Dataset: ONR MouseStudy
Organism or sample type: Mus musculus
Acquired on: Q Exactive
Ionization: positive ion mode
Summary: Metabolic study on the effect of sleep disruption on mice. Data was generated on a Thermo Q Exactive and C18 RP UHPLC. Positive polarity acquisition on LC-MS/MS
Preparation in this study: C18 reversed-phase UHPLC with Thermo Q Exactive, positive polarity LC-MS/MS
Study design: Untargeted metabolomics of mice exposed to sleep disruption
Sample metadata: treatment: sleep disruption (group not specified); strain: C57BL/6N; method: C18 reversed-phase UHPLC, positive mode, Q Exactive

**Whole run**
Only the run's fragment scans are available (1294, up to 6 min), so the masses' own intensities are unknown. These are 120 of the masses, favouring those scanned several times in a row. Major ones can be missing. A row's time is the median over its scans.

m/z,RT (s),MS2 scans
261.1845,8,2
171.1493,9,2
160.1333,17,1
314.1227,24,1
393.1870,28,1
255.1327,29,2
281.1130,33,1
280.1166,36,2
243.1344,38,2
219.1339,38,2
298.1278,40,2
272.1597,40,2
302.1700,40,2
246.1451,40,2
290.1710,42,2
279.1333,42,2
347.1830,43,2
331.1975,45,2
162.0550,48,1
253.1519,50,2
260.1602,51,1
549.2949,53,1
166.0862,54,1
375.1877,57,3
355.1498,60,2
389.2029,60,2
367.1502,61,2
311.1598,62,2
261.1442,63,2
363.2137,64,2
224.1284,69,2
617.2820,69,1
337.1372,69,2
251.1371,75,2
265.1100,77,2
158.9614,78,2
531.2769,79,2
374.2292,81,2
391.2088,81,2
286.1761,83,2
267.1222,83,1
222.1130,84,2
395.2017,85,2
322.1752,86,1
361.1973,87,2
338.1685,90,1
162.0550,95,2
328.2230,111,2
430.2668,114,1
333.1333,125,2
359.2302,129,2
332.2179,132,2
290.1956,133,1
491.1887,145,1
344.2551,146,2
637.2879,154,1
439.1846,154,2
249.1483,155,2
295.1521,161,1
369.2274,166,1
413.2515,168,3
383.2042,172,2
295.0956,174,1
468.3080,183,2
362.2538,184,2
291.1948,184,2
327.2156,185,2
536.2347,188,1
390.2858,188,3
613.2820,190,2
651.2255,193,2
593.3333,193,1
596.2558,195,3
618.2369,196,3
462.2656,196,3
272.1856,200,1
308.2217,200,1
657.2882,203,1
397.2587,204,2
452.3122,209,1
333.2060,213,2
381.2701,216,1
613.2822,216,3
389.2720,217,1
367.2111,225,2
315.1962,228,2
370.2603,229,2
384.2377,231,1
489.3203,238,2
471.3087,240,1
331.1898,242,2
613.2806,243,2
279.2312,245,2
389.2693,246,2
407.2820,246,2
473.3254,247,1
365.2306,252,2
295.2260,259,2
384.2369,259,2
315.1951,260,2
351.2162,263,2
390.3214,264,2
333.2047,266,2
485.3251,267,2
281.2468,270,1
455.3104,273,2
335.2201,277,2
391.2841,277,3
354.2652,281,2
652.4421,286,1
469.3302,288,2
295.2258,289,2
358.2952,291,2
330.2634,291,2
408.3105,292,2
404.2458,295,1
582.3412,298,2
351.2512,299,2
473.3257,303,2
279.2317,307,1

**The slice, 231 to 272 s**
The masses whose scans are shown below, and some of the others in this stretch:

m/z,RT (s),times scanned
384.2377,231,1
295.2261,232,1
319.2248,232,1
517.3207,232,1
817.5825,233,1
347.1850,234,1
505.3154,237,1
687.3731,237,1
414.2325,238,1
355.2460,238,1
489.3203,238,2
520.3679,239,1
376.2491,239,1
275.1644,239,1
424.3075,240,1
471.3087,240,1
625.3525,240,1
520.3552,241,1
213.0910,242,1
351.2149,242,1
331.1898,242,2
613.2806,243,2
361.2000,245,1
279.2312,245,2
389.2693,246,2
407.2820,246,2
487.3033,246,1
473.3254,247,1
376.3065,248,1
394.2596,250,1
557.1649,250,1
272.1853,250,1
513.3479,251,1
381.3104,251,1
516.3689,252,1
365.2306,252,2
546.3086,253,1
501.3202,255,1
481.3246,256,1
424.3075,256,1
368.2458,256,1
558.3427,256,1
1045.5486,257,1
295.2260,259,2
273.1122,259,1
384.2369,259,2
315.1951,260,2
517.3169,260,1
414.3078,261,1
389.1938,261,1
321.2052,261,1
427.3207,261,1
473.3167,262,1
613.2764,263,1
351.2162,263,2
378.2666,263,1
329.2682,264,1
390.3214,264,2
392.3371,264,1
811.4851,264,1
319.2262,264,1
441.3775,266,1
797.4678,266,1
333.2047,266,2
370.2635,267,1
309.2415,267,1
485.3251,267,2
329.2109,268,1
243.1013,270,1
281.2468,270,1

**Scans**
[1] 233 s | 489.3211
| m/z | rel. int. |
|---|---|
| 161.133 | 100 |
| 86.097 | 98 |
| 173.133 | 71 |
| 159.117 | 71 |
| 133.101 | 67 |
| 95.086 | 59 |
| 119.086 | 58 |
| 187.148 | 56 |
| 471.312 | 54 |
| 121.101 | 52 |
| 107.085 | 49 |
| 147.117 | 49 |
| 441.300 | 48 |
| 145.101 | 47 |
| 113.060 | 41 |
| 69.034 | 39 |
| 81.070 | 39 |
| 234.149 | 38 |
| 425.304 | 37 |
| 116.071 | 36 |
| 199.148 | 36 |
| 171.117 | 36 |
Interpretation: Mass differences fit H2O to 471.312, CH2O2 + H2O to 425.304. Small ions: 173.133 C13H17+, 171.117 C13H15+, 161.133 C12H17+, 159.117 C12H15+, 147.117 C11H15+, 145.101 C11H13+, 119.086 C9H11+, 116.071 C5H10NO2+, 107.085 C8H11+, 95.086 C7H11+, 86.097 C5H12N+, 81.070 C6H9+. Often a marker: 86.097 (leucine or isoleucine immonium); isomers are possible. Formula candidates: C30H41N4O2+, score 0.18. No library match.

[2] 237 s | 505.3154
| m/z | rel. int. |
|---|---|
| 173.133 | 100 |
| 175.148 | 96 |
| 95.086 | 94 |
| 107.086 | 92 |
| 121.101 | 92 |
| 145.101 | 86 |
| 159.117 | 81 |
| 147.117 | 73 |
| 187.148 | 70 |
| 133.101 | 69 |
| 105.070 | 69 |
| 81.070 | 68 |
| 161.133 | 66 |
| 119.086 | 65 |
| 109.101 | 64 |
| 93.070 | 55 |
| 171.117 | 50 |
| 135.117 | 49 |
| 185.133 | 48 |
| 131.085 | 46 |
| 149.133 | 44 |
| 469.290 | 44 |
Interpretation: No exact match. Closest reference: ilexgeninA, CC1CCC2(C(=O)O)CCC3(C)C(=CCC4C5(C)CCC(O)C(C)(C(=O)O)C5CCC43C)C2C1(C)O ([M+H]+ 503.3367), shifted by +1.9793 (+O -CH2). That gives C29H44O7 ([M+H]+). Treat the relationship as a lead only.
Assigned peaks: 81.070 C6H9+ | 93.070 C7H9+ | 95.086 C7H11+ | 105.070 C8H9+ | 107.086 C8H11+ | 109.101 C8H13+ | 119.086 C9H11+ | 131.085 C10H11+ | 135.117 C10H15+ | 145.101 C11H13+ | 147.117 C11H15+ | 149.133 C11H17+ | 159.117 C12H15+ | 161.133 C12H17+ | 171.117 C13H15+ | 173.133 C13H17+ | 175.148 C13H19+ | 185.133 C14H17+ | 187.148 C14H19+

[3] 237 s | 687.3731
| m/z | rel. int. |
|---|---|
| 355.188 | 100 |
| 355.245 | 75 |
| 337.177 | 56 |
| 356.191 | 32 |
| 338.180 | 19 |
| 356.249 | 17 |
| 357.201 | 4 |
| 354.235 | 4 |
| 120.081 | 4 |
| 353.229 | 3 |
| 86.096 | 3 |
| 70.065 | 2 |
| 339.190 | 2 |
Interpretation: Tentative composition C36H56NaO11+. This ion alone may not settle the call.
Assigned peaks: 337.177 C20H26NaO3+ | 355.245 C18H36NaO5+ | 357.201 C20H30NaO4+

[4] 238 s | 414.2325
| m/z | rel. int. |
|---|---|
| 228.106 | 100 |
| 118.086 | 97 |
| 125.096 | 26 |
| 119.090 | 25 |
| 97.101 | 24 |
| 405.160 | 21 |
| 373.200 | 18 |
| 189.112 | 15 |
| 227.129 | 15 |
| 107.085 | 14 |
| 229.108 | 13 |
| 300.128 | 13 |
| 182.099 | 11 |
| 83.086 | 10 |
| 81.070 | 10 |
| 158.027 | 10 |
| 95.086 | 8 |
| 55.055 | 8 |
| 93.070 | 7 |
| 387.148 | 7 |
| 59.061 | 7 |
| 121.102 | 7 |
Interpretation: Small ions: 118.086 C5H12NO2+, 107.085 C8H11+, 97.101 C7H13+, 95.086 C7H11+, 93.070 C7H9+, 83.086 C6H11+, 81.070 C6H9+, 59.061 C2H7N2+, 55.055 C4H7+. Formula candidates: C21H36NO5S+, score 0.09. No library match.

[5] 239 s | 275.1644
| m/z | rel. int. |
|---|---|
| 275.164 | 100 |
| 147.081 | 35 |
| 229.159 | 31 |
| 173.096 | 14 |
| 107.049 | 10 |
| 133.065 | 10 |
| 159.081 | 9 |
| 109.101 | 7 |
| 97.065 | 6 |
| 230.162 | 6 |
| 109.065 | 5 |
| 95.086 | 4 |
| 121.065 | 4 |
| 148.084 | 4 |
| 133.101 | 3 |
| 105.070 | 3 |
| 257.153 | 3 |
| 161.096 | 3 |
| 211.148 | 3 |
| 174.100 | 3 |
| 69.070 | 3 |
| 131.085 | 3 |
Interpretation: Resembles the [M+H-H2O]+ spectrum of 7-hydroxy-1,4a-dimethyl-9-oxo-7-propan-2-yl-2,3,4,4b,5,6,10,10a-octahydrophenanthrene-1-carboxylic acid (CC(C)C1(O)C=C2C(=O)CC3C(C)(C(=O)O)CCCC3(C)C2CC1, m/z 317.2111); the precursor differs by -C3H6. Ion formula C17H23O3+. The formula is firmer than the structure.
Assigned peaks: 95.086 C7H11+ | 97.065 C6H9O+ | 105.070 C8H9+ | 107.049 C7H7O+ | 109.101 C8H13+ | 121.065 C8H9O+ | 131.085 C10H11+ | 133.065 C9H9O+ | 147.081 C10H11O+ | 159.081 C11H11O+ | 161.096 C11H13O+ | 173.096 C12H13O+ | 211.148 C16H19+ | 229.159 C16H21O+ | 257.153 C17H21O2+ | 275.164 C17H23O3+ (precursor)

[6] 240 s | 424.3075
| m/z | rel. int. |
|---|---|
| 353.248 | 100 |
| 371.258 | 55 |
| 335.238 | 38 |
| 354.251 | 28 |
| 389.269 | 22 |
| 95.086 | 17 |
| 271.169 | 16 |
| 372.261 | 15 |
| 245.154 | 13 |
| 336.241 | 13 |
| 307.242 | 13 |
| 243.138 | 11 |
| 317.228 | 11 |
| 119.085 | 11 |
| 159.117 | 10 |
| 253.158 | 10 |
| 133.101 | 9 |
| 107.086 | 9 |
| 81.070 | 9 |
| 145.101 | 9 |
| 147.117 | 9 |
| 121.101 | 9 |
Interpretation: [M+NH4]+ of C24H38O5; probably 7-Ketodeoxycholic acid, CC(CCC(=O)O)C1CCC2C3C(=O)CC4CC(O)CCC4(C)C3CC(O)C12C or a near isomer. Class: Steroids and steroid derivatives. This scan alone may not settle the call.
Assigned peaks: 81.070 C6H9+ | 95.086 C7H11+ | 107.086 C8H11+ | 119.085 C9H11+ | 145.101 C11H13+ | 147.117 C11H15+ | 159.117 C12H15+ | 307.242 C23H31+ | 335.238 C24H31O+ | 353.248 C24H33O2+ | 371.258 C24H35O3+ | 389.269 C24H37O4+
Candidates for C24H38O5 [M+NH4]+, with the chance of each: 7-Ketodeoxycholic acid, CC(CCC(=O)O)C1CCC2C3C(=O)CC4CC(O)CCC4(C)C3CC(O)C12C: 0.46 | CC(CCC(=O)O)C1CCC2C3C(=O)CC4CC(O)CCC4(C)C3C(O)CC12C: 0.07 | CC(CCC(=O)O)C1CCC2C3CCC4CC(O)CC(=O)C4(C)C3CC(O)C12C: 0.03 | not listed: 0.44

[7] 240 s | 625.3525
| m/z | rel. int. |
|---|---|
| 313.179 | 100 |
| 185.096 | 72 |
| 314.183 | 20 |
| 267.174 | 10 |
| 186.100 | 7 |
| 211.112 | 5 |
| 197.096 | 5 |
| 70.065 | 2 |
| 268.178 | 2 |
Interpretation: Ion formula C40H49O6+; adduct and structure open.
Assigned peaks: 185.096 C13H13O+ | 197.096 C14H13O+ | 211.112 C15H15O+ | 267.174 C19H23O+ | 313.179 C20H25O3+

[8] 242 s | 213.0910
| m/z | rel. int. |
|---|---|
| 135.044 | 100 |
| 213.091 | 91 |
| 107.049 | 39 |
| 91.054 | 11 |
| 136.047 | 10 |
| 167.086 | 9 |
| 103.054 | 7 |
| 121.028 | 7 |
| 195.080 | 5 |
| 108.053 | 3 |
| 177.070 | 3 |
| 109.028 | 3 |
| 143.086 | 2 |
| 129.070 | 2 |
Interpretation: Ion formula C14H13O2+; adduct and structure open. Class: Stilbenes.
Assigned peaks: 91.054 C7H7+ | 103.054 C8H7+ | 107.049 C7H7O+ | 121.028 C7H5O2+ | 135.044 C8H7O2+ | 167.086 C13H11+ | 195.080 C14H11O+ | 213.091 C14H13O2+ (precursor)

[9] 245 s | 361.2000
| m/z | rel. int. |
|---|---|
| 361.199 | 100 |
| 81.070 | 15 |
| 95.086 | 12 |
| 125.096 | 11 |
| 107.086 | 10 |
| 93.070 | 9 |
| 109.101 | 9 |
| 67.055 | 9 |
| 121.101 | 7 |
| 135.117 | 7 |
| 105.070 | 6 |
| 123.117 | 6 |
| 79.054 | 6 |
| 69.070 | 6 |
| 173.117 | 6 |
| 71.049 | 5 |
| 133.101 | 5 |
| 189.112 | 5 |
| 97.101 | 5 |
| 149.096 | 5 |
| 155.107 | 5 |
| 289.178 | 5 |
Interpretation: Tentative composition C19H30NaO5+. This ion alone may not settle the call.
Assigned peaks: 67.055 C5H7+ | 69.070 C5H9+ | 71.049 C4H7O+ | 79.054 C6H7+ | 81.070 C6H9+ | 93.070 C7H9+ | 95.086 C7H11+ | 97.101 C7H13+ | 105.070 C8H9+ | 107.086 C8H11+ | 109.101 C8H13+ | 123.117 C9H15+ | 125.096 C8H13O+ | 135.117 C10H15+ | 149.096 C10H13O+ | 155.107 C9H15O2+ | 173.117 C9H17O3+ | 189.112 C9H17O4+ | 289.178 C16H26NaO3+ | 361.199 C19H30NaO5+ (precursor)

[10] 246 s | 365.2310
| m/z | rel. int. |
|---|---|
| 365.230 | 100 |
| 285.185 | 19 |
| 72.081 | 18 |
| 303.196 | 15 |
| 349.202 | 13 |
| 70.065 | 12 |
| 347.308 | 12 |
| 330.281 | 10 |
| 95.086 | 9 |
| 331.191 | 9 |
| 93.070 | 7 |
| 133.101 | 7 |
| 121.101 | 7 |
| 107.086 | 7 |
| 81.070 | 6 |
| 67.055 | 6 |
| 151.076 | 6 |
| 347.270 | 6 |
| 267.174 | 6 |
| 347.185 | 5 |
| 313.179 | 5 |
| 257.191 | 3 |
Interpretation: Small ions: 107.086 C8H11+, 95.086 C7H11+, 93.070 C7H9+, 81.070 C6H9+, 72.081 C4H10N+, 70.065 C4H8N+, 67.055 C5H7+. Often a marker: 70.065 (proline immonium); isomers are possible. Formula: undetermined. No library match.

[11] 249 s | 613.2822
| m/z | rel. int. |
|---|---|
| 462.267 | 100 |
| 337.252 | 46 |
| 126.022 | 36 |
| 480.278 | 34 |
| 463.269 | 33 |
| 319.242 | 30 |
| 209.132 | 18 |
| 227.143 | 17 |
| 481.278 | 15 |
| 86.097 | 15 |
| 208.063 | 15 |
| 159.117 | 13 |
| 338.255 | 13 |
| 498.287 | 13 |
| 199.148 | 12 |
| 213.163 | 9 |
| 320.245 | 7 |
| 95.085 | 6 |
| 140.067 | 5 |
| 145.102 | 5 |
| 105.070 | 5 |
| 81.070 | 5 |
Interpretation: Tentatively 3-Sulfocholyltaurine, CC(CCC(=O)NCCS(=O)(=O)O)C1CCC2C3C(O)CC4CC(OS(=O)(=O)O)CCC4(C)C3CC(O)C12C or a related isomer (C26H45NO10S2, [M+NH4]+). Class: Steroids and steroid derivatives.
Assigned peaks: 81.070 C6H9+ | 86.097 C5H12N+ | 95.085 C7H11+ | 105.070 C8H9+ | 126.022 C2H8NO3S+ | 145.102 C11H13+ | 159.117 C12H15+ | 199.148 C15H19+ | 208.063 C7H14NO4S+ | 213.163 C16H21+ | 227.143 C16H19O+ | 462.267 C22H40NO9+
Candidates for C26H45NO10S2 [M+NH4]+, with the chance of each: 3-Sulfocholyltaurine, CC(CCC(=O)NCCS(=O)(=O)O)C1CCC2C3C(O)CC4CC(OS(=O)(=O)O)CCC4(C)C3CC(O)C12C: 0.28 | CC(CCC(=O)NCCS(=O)(=O)O)C1CCC2C3C(OS(=O)(=O)O)CC4CC(O)CCC4(C)C3CC(O)C12C: 0.14 | CC(CCC(=O)NCCS(=O)(=O)O)C1CCC2C3C(O)CC4CC(O)CCC4(C)C3CC(OS(=O)(=O)O)C12C (in silico): 0.03 | not listed: 0.55

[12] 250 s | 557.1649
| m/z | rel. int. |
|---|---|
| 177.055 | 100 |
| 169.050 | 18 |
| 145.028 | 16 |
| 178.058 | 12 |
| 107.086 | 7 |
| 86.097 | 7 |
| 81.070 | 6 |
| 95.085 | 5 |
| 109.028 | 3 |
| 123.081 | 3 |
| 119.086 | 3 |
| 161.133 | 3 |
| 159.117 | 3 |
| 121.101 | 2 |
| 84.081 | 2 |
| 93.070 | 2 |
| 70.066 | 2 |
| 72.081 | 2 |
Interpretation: Ion formula C28H29O12+; adduct and structure open.
Assigned peaks: 81.070 C6H9+ | 95.085 C7H11+ | 107.086 C8H11+ | 145.028 C9H5O2+ | 169.050 C8H9O4+ | 177.055 C10H9O3+

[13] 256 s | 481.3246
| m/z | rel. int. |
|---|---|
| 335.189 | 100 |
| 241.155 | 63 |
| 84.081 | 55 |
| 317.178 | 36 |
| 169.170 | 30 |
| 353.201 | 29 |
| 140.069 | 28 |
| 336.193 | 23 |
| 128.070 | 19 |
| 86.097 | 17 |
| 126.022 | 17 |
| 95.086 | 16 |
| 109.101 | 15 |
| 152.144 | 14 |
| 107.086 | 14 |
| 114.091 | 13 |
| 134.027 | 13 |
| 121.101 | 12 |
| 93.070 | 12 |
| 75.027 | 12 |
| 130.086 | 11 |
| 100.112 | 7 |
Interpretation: Small ions: 169.170 C10H21N2+, 152.144 C10H18N+, 109.101 C8H13+, 107.086 C8H11+, 100.112 C6H14N+, 95.086 C7H11+, 93.070 C7H9+, 86.097 C5H12N+, 84.081 C5H10N+. Often a marker: 86.097 (leucine or isoleucine immonium), 84.081 (lysine or pipecolate immonium); isomers are possible. Formula: undetermined. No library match.

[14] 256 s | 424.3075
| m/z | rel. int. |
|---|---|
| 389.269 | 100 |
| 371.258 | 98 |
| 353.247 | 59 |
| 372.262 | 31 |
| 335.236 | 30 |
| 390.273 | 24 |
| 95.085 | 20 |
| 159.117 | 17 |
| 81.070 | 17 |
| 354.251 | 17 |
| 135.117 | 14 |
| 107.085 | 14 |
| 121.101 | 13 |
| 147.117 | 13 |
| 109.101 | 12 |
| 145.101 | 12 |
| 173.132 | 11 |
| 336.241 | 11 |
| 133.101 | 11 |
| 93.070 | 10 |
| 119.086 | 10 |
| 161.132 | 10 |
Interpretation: Ion formula C24H42NO5+; adduct and structure open. Class: Steroids and steroid derivatives.
Assigned peaks: 81.070 C6H9+ | 93.070 C7H9+ | 95.085 C7H11+ | 107.085 C8H11+ | 109.101 C8H13+ | 119.086 C9H11+ | 135.117 C10H15+ | 145.101 C11H13+ | 147.117 C11H15+ | 159.117 C12H15+ | 161.132 C12H17+ | 173.132 C13H17+ | 335.236 C24H31O+ | 353.247 C24H33O2+ | 371.258 C24H35O3+ | 389.269 C24H37O4+

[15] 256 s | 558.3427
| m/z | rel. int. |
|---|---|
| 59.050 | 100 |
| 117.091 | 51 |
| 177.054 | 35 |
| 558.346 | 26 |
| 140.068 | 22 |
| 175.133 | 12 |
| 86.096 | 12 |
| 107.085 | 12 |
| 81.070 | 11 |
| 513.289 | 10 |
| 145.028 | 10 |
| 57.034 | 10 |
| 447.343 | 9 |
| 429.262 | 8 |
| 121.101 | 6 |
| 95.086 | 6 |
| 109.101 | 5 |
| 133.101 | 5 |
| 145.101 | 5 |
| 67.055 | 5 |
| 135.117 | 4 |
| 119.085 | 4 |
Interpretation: Small ions: 107.085 C8H11+, 95.086 C7H11+, 86.096 C5H12N+, 81.070 C6H9+, 59.050 C3H7O+, 57.034 C3H5O+. Formula: undetermined. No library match.

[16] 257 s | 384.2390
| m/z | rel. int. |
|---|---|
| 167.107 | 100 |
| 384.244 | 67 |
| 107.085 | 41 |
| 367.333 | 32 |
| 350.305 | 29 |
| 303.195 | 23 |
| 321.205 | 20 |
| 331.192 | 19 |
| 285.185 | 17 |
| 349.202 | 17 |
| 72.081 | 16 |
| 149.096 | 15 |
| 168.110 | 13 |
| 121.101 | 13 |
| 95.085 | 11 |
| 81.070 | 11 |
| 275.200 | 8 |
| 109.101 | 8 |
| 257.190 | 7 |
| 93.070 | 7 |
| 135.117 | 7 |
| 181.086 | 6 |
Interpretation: Ion C20H34NO6+, likely [M+NH4]+ of C20H30O6; structure open.
Assigned peaks: 81.070 C6H9+ | 93.070 C7H9+ | 95.085 C7H11+ | 107.085 C8H11+ | 109.101 C8H13+ | 135.117 C10H15+ | 149.096 C10H13O+ | 167.107 C10H15O2+ | 181.086 C10H13O3+ | 257.190 C18H25O+ | 275.200 C18H27O2+ | 285.185 C19H25O2+ | 303.195 C19H27O3+ | 321.205 C19H29O4+ | 331.192 C20H27O4+ | 349.202 C20H29O5+

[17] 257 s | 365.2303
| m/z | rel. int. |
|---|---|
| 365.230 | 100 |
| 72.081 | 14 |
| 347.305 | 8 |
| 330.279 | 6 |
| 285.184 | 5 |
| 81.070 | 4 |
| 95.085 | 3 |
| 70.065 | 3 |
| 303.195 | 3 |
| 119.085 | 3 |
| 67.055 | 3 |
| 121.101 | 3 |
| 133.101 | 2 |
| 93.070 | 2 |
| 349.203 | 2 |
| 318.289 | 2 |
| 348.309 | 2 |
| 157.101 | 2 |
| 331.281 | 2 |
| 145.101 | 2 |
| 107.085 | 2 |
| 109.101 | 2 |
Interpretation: Small ions: 157.101 C12H13+, 145.101 C11H13+, 119.085 C9H11+, 109.101 C8H13+, 107.085 C8H11+, 95.085 C7H11+, 93.070 C7H9+, 81.070 C6H9+, 72.081 C4H10N+, 70.065 C4H8N+, 67.055 C5H7+. Often a marker: 70.065 (proline immonium); isomers are possible. Formula: undetermined. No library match.

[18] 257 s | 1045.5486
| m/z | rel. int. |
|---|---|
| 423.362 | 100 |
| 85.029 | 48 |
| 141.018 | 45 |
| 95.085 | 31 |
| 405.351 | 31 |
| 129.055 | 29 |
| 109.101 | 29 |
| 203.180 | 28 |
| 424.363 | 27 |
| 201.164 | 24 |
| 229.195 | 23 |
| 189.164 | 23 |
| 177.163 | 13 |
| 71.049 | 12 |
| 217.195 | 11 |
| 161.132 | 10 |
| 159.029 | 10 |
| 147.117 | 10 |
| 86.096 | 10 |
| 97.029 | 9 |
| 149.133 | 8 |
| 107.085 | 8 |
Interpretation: Ion formula C52H85O21+; adduct and structure open.
Assigned peaks: 71.049 C4H7O+ | 85.029 C4H5O2+ | 95.085 C7H11+ | 97.029 C5H5O2+ | 107.085 C8H11+ | 109.101 C8H13+ | 129.055 C6H9O3+ | 141.018 C6H5O4+ | 147.117 C11H15+ | 149.133 C11H17+ | 159.029 C6H7O5+ | 161.132 C12H17+ | 177.163 C13H21+ | 189.164 C14H21+ | 201.164 C15H21+ | 203.180 C15H23+ | 217.195 C16H25+ | 229.195 C17H25+ | 405.351 C30H45+ | 423.362 C30H47O+

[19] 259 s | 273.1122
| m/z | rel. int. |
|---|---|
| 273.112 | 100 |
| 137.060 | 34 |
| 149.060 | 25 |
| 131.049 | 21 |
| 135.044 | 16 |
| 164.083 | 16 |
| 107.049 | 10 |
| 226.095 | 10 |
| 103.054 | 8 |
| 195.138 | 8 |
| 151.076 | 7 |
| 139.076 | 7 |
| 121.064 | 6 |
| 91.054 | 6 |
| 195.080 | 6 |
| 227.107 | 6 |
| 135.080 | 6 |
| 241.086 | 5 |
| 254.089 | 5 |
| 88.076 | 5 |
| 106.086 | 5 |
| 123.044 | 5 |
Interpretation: Ion formula C16H17O4+; adduct and structure open.
Assigned peaks: 91.054 C7H7+ | 103.054 C8H7+ | 107.049 C7H7O+ | 121.064 C8H9O+ | 123.044 C7H7O2+ | 131.049 C9H7O+ | 135.044 C8H7O2+ | 135.080 C9H11O+ | 137.060 C8H9O2+ | 139.076 C8H11O2+ | 149.060 C9H9O2+ | 151.076 C9H11O2+ | 164.083 C10H12O2+• | 195.080 C14H11O+ | 227.107 C15H15O2+ | 241.086 C15H13O3+ | 273.112 C16H17O4+ (precursor)

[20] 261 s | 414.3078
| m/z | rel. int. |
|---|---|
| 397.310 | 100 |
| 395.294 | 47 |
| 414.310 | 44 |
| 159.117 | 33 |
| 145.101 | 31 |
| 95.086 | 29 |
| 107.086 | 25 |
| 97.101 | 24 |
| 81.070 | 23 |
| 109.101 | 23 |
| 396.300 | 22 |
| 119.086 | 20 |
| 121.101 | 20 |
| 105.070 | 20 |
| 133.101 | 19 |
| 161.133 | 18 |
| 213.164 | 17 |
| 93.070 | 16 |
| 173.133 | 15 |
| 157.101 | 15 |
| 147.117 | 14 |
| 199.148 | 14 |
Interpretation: Tentative composition C27H41O3+. What was isolated is the M+1 isotope of that ion.

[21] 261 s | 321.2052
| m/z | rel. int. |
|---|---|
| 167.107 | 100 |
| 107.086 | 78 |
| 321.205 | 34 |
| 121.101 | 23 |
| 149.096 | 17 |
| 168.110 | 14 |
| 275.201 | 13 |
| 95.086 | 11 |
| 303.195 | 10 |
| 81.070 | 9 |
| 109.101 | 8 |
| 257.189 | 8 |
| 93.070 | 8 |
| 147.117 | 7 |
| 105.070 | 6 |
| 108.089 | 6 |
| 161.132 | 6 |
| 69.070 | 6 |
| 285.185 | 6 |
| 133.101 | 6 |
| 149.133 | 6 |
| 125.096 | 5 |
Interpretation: Ion formula C19H29O4+; adduct and structure open.
Assigned peaks: 69.070 C5H9+ | 81.070 C6H9+ | 93.070 C7H9+ | 95.086 C7H11+ | 105.070 C8H9+ | 107.086 C8H11+ | 109.101 C8H13+ | 125.096 C8H13O+ | 147.117 C11H15+ | 149.096 C10H13O+ | 149.133 C11H17+ | 161.132 C12H17+ | 167.107 C10H15O2+ | 257.189 C18H25O+ | 275.201 C18H27O2+ | 285.185 C19H25O2+ | 303.195 C19H27O3+ | 321.205 C19H29O4+ (precursor)
Candidates for C19H28O4 [M+H]+, with the chance of each: CC1(C(=O)O)CCCC2(C)C3CCC4(O)CC3(CCC12)CC4=O: 0.15 | not listed: 0.85

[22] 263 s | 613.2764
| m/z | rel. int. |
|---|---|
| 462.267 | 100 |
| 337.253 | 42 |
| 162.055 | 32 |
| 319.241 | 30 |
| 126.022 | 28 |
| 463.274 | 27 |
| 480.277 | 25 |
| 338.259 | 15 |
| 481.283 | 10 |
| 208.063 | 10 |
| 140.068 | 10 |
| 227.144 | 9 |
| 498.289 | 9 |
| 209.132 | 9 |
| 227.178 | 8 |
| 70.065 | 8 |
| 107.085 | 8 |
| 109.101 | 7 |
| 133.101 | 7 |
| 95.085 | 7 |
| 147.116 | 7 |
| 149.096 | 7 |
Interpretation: Tentatively 3-Sulfocholyltaurine, CC(CCC(=O)NCCS(=O)(=O)O)C1CCC2C3C(O)CC4CC(OS(=O)(=O)O)CCC4(C)C3CC(O)C12C or a related isomer (C26H45NO10S2, [M+NH4]+). Class: Steroids and steroid derivatives.
Assigned peaks: 70.065 C4H8N+ | 95.085 C7H11+ | 107.085 C8H11+ | 109.101 C8H13+ | 126.022 C2H8NO3S+ | 147.116 C11H15+ | 149.096 C10H13O+ | 162.055 C9H8NO2+ | 208.063 C7H14NO4S+ | 227.144 C16H19O+ | 227.178 C17H23+ | 462.267 C22H40NO9+ | 463.274 C23H43O7S+ | 481.283 C23H45O8S+ | 498.289 C23H48NO6S2+
Candidates for C26H45NO10S2 [M+NH4]+, with the chance of each: 3-Sulfocholyltaurine, CC(CCC(=O)NCCS(=O)(=O)O)C1CCC2C3C(O)CC4CC(OS(=O)(=O)O)CCC4(C)C3CC(O)C12C: 0.14 | CC(CCC(=O)NCCS(=O)(=O)O)C1CCC2C3C(OS(=O)(=O)O)CC4CC(O)CCC4(C)C3CC(O)C12C: 0.07 | CC(CCC(=O)NCCS(=O)(=O)O)C1CCC2C3C(O)CC4CC(O)CCC4(C)C3CC(OS(=O)(=O)O)C12C (in silico): 0.03 | not listed: 0.76

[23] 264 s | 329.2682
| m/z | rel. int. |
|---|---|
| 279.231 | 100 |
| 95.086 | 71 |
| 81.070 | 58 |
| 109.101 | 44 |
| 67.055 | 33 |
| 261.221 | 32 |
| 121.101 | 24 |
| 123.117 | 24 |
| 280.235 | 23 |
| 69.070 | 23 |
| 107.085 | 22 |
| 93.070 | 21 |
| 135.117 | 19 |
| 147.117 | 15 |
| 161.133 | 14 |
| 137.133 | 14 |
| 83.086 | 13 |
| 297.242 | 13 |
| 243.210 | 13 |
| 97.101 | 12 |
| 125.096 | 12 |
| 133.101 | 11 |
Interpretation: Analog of 8-hydroxy-8-(3-octyloxiran-2-yl)octanoic acid (CCCCCCCCC1OC1C(O)CCCCCCC(=O)O); mass difference +14.0157, +CH2. That gives C19H36O4 ([M+H]+). Treat the relationship as a lead only.
Assigned peaks: 81.070 C6H9+ | 83.086 C6H11+ | 93.070 C7H9+ | 95.086 C7H11+ | 97.101 C7H13+ | 107.085 C8H11+ | 109.101 C8H13+ | 123.117 C9H15+ | 125.096 C8H13O+ | 135.117 C10H15+ | 137.133 C10H17+ | 147.117 C11H15+ | 161.133 C12H17+ | 243.210 C18H27+ | 261.221 C18H29O+ | 279.231 C18H31O2+

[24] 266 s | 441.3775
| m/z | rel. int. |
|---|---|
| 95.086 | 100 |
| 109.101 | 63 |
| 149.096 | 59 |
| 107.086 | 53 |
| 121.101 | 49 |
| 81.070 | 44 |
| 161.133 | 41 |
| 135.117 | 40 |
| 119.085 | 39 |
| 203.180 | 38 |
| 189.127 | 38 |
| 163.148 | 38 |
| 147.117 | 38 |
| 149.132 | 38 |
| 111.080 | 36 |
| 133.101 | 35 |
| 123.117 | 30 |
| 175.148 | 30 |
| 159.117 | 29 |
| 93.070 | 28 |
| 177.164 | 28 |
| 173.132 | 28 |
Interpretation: Small ions: 173.132 C13H17+, 163.148 C12H19+, 161.133 C12H17+, 159.117 C12H15+, 149.132 C11H17+, 147.117 C11H15+, 135.117 C10H15+, 123.117 C9H15+, 119.085 C9H11+, 109.101 C8H13+, 107.086 C8H11+, 95.086 C7H11+, 93.070 C7H9+, 81.070 C6H9+. Formula: undetermined. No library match. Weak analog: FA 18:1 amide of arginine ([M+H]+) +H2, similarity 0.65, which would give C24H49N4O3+.

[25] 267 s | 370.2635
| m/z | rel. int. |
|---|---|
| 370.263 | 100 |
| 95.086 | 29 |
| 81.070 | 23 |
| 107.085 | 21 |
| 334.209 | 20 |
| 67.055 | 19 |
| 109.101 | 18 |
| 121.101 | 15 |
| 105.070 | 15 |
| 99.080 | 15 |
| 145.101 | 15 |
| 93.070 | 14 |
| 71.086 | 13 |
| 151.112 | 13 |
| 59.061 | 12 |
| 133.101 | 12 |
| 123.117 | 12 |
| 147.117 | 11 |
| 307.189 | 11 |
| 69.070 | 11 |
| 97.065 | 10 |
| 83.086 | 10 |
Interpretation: Small ions: 147.117 C11H15+, 145.101 C11H13+, 123.117 C9H15+, 109.101 C8H13+, 107.085 C8H11+, 105.070 C8H9+, 95.086 C7H11+, 93.070 C7H9+, 83.086 C6H11+, 81.070 C6H9+, 71.086 C5H11+, 69.070 C5H9+, 67.055 C5H7+, 59.061 C2H7N2+. Formula: undetermined. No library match.

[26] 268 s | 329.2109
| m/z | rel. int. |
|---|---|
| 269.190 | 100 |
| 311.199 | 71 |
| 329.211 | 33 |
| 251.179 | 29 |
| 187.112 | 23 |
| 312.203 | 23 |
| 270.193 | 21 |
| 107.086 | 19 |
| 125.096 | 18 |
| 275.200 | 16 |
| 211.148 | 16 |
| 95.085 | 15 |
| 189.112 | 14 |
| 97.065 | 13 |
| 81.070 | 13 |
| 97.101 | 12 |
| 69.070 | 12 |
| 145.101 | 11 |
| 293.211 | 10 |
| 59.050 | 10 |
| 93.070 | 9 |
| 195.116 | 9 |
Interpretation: Ion formula C21H29O3+; adduct and structure open.
Assigned peaks: 59.050 C3H7O+ | 69.070 C5H9+ | 81.070 C6H9+ | 93.070 C7H9+ | 95.085 C7H11+ | 97.065 C6H9O+ | 97.101 C7H13+ | 107.086 C8H11+ | 125.096 C8H13O+ | 145.101 C11H13+ | 187.112 C13H15O+ | 195.116 C15H15+ | 211.148 C16H19+ | 251.179 C19H23+ | 269.190 C19H25O+ | 275.200 C18H27O2+ | 311.199 C21H27O2+ | 329.211 C21H29O3+ (precursor)

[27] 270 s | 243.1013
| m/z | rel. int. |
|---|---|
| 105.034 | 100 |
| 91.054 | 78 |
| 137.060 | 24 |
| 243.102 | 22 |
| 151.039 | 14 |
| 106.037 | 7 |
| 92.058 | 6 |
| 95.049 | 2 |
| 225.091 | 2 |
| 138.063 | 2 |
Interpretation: Ion formula C15H15O3+; adduct and structure open.
Assigned peaks: 91.054 C7H7+ | 105.034 C7H5O+ | 137.060 C8H9O2+ | 151.039 C8H7O3+ | 243.102 C15H15O3+ (precursor)

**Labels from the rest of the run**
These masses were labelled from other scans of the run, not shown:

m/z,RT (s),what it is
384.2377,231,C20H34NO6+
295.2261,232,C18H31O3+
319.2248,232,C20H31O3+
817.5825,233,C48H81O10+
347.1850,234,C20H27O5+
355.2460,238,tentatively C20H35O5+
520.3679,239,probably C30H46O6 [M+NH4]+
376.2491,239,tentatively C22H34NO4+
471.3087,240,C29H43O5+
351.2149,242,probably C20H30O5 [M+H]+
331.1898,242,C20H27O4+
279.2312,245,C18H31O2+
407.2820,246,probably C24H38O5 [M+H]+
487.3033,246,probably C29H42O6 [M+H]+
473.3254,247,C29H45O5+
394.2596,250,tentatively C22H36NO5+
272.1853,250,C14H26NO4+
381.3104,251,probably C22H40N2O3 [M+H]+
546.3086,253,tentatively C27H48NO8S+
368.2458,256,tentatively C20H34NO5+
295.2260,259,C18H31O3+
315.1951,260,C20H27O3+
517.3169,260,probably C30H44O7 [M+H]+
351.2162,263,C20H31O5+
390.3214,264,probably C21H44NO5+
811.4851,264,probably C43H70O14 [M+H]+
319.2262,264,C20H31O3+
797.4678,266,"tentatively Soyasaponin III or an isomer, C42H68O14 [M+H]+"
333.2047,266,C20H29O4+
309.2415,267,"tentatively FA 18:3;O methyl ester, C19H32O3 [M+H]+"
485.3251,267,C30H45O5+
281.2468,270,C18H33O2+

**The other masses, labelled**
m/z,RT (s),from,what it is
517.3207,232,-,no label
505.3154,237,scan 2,probably C29H44O7 [M+H]+
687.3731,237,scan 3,tentatively C36H56NaO11+
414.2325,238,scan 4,no label
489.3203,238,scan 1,no label
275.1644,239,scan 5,C17H23O3+
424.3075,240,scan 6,"likely 7-Ketodeoxycholic acid or an isomer, C24H38O5 [M+NH4]+"
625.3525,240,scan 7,C40H49O6+
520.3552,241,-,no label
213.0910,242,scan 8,C14H13O2+
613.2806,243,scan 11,"tentatively 3-Sulfocholyltaurine or an isomer, C26H45NO10S2 [M+NH4]+"
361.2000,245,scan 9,tentatively C19H30NaO5+
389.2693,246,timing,probably [M+H-H2O]+ of the molecule that gives 407.2820 (C24H38O5)
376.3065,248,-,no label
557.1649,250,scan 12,C28H29O12+
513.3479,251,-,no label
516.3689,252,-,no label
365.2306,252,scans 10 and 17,no label
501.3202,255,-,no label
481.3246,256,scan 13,no label
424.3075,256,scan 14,C24H42NO5+
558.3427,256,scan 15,no label
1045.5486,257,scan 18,C52H85O21+
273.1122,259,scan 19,C16H17O4+
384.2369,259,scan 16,probably C20H30O6 [M+NH4]+
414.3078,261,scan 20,perhaps an isotope peak of C27H41O3+
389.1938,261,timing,probably [M+Na]+ of the molecule that gives 384.2369 (C20H30O6)
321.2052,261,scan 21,C19H29O4+
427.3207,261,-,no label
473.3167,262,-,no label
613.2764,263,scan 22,"tentatively 3-Sulfocholyltaurine or an isomer, C26H45NO10S2 [M+NH4]+"
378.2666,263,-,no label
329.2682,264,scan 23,probably C19H36O4 [M+H]+
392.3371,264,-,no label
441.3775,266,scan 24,no label
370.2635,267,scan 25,no label
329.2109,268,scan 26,C21H29O3+
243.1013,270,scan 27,C15H15O3+

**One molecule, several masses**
- At 246 s, 2 masses probably come from one molecule, C24H38O5: 407.2820 [M+H]+ and 389.2693 [M+H-H2O]+.
- At 259 s, 2 masses probably come from one molecule, C20H30O6: 384.2369 [M+NH4]+ and 389.1938 [M+Na]+.